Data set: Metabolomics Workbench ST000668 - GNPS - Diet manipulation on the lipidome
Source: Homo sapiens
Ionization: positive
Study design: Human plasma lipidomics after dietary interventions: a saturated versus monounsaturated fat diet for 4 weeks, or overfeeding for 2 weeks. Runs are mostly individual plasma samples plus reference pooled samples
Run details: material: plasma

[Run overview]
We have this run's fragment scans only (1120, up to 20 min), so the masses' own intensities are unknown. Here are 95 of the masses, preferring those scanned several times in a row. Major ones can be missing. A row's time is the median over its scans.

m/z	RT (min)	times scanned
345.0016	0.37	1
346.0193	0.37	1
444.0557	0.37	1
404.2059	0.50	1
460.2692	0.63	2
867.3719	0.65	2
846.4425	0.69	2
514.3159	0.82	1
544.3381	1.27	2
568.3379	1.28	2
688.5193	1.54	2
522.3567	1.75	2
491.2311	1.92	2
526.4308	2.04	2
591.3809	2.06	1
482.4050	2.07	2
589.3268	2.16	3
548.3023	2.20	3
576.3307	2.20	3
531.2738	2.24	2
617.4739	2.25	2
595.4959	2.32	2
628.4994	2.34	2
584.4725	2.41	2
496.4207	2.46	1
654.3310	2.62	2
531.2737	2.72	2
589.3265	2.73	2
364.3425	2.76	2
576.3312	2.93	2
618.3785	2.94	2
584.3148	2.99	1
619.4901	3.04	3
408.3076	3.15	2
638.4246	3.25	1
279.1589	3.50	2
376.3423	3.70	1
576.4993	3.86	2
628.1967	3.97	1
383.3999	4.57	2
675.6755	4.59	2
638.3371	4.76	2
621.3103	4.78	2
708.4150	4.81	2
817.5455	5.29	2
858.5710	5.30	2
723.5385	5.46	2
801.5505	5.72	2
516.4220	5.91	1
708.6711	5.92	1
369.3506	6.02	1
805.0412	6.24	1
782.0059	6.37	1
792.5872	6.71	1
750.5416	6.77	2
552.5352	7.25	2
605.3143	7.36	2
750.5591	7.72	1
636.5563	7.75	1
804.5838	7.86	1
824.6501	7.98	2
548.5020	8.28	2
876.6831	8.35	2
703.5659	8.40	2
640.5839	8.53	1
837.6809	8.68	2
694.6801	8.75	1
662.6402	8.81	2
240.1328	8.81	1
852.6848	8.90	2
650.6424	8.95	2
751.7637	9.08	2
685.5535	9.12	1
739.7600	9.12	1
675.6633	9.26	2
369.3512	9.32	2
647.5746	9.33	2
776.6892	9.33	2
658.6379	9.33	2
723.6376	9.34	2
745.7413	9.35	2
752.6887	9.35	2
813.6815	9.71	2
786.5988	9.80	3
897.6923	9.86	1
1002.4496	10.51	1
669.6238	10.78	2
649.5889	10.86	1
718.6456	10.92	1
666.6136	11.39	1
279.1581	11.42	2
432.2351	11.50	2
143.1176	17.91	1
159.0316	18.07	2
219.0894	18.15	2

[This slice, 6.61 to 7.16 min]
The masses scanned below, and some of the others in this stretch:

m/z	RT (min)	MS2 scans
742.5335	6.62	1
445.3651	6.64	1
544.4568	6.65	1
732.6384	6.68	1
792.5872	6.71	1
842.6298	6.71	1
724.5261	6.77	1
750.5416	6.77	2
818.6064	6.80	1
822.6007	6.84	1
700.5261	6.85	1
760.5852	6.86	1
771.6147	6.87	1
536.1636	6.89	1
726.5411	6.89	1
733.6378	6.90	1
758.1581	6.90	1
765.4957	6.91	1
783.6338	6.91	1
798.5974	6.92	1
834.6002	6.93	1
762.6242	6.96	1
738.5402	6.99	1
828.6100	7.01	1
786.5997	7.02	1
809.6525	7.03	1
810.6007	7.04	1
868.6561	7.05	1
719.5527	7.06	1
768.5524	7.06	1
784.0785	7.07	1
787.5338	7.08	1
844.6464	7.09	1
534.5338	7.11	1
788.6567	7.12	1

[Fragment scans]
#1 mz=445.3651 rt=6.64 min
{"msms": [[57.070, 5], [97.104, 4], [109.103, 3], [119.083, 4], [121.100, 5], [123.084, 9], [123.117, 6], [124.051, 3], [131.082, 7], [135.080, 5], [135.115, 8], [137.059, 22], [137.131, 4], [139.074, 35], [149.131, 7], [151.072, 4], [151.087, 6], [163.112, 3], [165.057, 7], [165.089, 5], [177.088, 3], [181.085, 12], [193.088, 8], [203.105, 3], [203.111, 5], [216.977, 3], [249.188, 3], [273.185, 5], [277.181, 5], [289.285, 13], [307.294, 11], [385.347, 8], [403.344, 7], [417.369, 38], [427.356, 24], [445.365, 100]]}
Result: The ion is C29H49O3+. This scan alone may not settle the call.

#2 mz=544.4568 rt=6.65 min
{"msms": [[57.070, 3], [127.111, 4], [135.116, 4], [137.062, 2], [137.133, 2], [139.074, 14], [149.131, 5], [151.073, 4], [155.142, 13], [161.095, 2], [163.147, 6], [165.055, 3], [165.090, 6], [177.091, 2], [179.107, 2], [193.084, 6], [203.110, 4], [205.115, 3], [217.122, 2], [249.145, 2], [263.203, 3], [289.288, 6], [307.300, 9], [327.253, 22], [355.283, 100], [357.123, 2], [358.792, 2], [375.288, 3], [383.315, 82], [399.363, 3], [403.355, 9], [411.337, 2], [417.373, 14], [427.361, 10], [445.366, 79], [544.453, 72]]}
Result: Tentative composition C31H62NO6+.
Peak assignments:
139.074: C8H11O2+
149.131: C11H17+
155.142: C10H19O+
289.288: C21H37+
307.300: C21H39O+
327.253: C19H35O4+
355.283: C21H39O4+
383.315: C23H43O4+
417.373: C28H49O2+
445.366: C29H49O3+
544.453: C31H62NO6+ precursor

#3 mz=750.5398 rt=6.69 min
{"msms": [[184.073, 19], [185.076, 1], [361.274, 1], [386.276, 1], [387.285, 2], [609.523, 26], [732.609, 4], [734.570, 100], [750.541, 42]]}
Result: Tentative composition C43H77NO7P+. Some main peaks are unassigned, so the spectrum may be mixed.

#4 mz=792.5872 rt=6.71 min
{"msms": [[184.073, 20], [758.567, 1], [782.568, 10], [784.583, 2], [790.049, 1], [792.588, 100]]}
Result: Level 3: PC O-38:6 | C46H82NO7P | [M+H]+.
Peak assignments:
184.073: C5H15NO4P+
792.588: C46H83NO7P+ precursor

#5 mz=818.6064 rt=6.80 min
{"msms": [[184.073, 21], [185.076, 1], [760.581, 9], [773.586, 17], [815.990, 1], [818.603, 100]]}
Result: Lipid: PC O-40:7 (C48H84NO7P, [M+H]+).
Peak assignments:
184.073: C5H15NO4P+
773.586: C47H82O6P+ (loss of CH3NO)
818.603: C48H85NO7P+ precursor

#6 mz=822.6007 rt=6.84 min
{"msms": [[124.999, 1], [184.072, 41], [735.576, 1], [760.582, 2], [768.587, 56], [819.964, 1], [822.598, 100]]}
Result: Tentative composition C47H85NO8P+. Likely class: Glycerophospholipids.
Peak assignments:
184.072: C5H15NO4P+
768.587: C44H83NO7P+ (loss of C3H2O)
822.598: C47H85NO8P+ precursor

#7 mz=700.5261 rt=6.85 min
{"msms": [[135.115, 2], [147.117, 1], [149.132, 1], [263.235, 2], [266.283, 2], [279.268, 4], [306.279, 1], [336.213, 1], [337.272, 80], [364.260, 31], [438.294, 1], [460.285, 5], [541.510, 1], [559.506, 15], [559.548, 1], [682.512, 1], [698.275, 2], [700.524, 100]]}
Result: The ion is C39H75NO7P+.
Peak assignments:
279.268: C19H35O+
337.272: C21H37O3+
364.260: C18H39NO4P+
559.506: C37H67O3+
700.524: C39H75NO7P+ precursor

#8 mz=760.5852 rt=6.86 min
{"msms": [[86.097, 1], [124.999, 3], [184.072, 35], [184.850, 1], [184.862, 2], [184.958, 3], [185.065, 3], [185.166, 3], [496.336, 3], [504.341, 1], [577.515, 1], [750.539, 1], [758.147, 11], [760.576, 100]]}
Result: [M+H]+ of PC 34:1, C42H82NO8P (rule-based lipid annotation).
Peak assignments:
86.097: C5H12N+
124.999: C2H6O4P+
184.072: C5H15NO4P+
496.336: C24H51NO7P+
760.576: C42H83NO8P+ precursor

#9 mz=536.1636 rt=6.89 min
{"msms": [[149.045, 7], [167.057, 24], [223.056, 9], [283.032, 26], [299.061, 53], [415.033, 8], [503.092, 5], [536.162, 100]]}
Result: Reads as siloxane background ion.

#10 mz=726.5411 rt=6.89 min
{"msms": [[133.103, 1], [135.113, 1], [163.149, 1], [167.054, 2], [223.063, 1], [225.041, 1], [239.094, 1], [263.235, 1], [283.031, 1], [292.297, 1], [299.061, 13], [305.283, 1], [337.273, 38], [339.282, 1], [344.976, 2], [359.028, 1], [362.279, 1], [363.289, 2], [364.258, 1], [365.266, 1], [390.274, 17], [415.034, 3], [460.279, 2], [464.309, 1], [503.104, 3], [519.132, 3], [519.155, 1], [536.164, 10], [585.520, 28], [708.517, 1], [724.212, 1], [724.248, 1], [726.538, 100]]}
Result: Ion C41H77NO7P+, likely [M+H]+ of C41H76NO7P; structure open. This scan alone may not settle the call.
Peak assignments:
337.273: C21H37O3+
363.289: C23H39O3+
390.274: C20H41NO4P+
460.279: C23H43NO6P+
726.538: C41H77NO7P+ precursor

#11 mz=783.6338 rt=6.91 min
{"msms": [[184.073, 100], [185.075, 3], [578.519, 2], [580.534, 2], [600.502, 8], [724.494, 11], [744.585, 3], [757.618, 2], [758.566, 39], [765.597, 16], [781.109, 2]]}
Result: Lipid: SM 40:3;O2 (C45H87N2O6P, [M+H]+).
Peak assignments:
184.073: C5H15NO4P+

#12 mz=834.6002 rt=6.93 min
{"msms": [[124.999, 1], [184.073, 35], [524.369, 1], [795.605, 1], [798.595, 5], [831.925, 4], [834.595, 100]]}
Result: phosphatidylcholine; PC 40:6; C48H84NO8P; [M+H]+. Only the total of carbons and double bonds is known.
Peak assignments:
184.073: C5H15NO4P+
834.595: C48H85NO8P+ precursor

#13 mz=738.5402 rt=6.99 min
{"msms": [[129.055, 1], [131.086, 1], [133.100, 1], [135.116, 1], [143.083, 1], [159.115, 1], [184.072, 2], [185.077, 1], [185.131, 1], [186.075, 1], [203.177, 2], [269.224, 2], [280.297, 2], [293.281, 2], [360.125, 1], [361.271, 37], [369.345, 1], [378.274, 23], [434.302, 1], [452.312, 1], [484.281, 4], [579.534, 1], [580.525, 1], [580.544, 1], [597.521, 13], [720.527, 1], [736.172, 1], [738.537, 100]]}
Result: The ion is C42H77NO7P+. Likely class: Glycerophospholipids.
Peak assignments:
184.072: C5H15NO4P+
269.224: C20H29+
361.271: C23H37O3+
378.274: C23H38O4+•
484.281: C25H43NO6P+
597.521: C40H69O3+
738.537: C42H77NO7P+ precursor

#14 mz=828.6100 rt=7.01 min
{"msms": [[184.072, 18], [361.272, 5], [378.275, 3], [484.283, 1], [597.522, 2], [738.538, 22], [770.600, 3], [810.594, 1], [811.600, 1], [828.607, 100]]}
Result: Tentatively the lipid PC 38:3;O (C46H86NO9P, [M+H]+). This scan alone may not settle the call.
Peak assignments:
184.072: C5H15NO4P+
361.272: C23H37O3+
378.275: C19H41NO4P+
597.522: C40H69O3+
738.538: C46H75O5P+•
828.607: C46H87NO9P+ precursor

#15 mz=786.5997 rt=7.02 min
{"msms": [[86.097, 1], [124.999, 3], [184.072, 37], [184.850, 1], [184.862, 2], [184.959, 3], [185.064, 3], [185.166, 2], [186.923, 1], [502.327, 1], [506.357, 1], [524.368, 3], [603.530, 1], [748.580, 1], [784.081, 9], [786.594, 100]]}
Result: Lipid: PC 36:2 (C44H84NO8P, [M+H]+).
Peak assignments:
124.999: C2H6O4P+
184.072: C5H15NO4P+
524.368: C26H55NO7P+
786.594: C44H85NO8P+ precursor

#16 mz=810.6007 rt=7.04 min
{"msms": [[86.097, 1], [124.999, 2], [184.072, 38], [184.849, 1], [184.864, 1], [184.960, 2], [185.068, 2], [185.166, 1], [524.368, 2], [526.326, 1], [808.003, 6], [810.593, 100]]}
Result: Elutes with scan 14, and together they fit one molecule, C46H86NO9P, as [M+H]+ there and [M+H-H2O]+ here. From this scan alone: Lipid: PC 38:4 (C46H84NO8P, [M+H]+).
Peak assignments:
124.999: C2H6O4P+
184.072: C5H15NO4P+
524.368: C26H55NO7P+
810.593: C46H85NO8P+ precursor

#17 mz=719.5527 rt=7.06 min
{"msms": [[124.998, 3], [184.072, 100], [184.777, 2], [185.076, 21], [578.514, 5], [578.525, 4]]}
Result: Candidate ion formulas, none certain: C40H76N2NaO7+, score 0.12.

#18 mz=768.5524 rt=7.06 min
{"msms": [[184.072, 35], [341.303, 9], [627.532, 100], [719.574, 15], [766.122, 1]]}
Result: The ion is C43H79NO8P+. Likely class: Glycerophospholipids.
Peak assignments:
184.072: C5H15NO4P+
341.303: C21H41O3+
627.532: C41H71O4+

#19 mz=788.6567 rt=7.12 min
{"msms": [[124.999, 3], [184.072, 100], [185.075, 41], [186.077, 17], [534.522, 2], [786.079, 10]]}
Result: Lipid PC O-37:1 (C45H90NO7P, [M+H]+); chains and positions are not fixed.
Peak assignments:
184.072: C5H15NO4P+

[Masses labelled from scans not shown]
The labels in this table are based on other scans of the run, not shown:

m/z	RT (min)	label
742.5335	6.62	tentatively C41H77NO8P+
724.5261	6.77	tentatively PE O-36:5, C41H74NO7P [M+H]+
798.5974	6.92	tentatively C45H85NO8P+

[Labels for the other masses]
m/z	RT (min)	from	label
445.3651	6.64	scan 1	probably C29H49O3+
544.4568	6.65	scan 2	tentatively C31H62NO6+
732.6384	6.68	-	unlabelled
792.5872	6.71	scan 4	PC O-38:6, C46H82NO7P [M+H]+
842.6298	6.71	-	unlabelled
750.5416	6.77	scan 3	tentatively C43H77NO7P+ (the spectrum may be mixed)
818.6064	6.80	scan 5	PC O-40:7, C48H84NO7P [M+H]+
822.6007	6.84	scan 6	tentatively C47H85NO8P+
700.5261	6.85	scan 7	C39H75NO7P+
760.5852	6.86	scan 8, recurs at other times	PC 34:1, C42H82NO8P [M+H]+ (perhaps background, or a peak's tail)
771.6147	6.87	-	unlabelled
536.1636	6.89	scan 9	probably a siloxane background ion
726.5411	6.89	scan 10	probably C41H76NO7P [M+H]+
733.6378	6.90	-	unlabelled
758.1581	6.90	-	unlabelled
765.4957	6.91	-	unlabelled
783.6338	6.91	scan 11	SM 40:3;O2, C45H87N2O6P [M+H]+
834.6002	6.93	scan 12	PC 40:6, C48H84NO8P [M+H]+
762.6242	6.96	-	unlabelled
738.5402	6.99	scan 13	C42H77NO7P+
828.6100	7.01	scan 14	tentatively PC 38:3;O, C46H86NO9P [M+H]+
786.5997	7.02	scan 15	PC 36:2, C44H84NO8P [M+H]+
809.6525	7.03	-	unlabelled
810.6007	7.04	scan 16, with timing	PC 38:4, C46H84NO8P [M+H]+, though it may just be [M+H-H2O]+ of the molecule that gives 828.6100 (tentatively PC 38:3;O)
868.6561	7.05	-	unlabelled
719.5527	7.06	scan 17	unlabelled
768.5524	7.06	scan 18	C43H79NO8P+
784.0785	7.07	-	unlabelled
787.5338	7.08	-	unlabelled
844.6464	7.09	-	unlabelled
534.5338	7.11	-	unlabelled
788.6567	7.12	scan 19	PC O-37:1, C45H90NO7P [M+H]+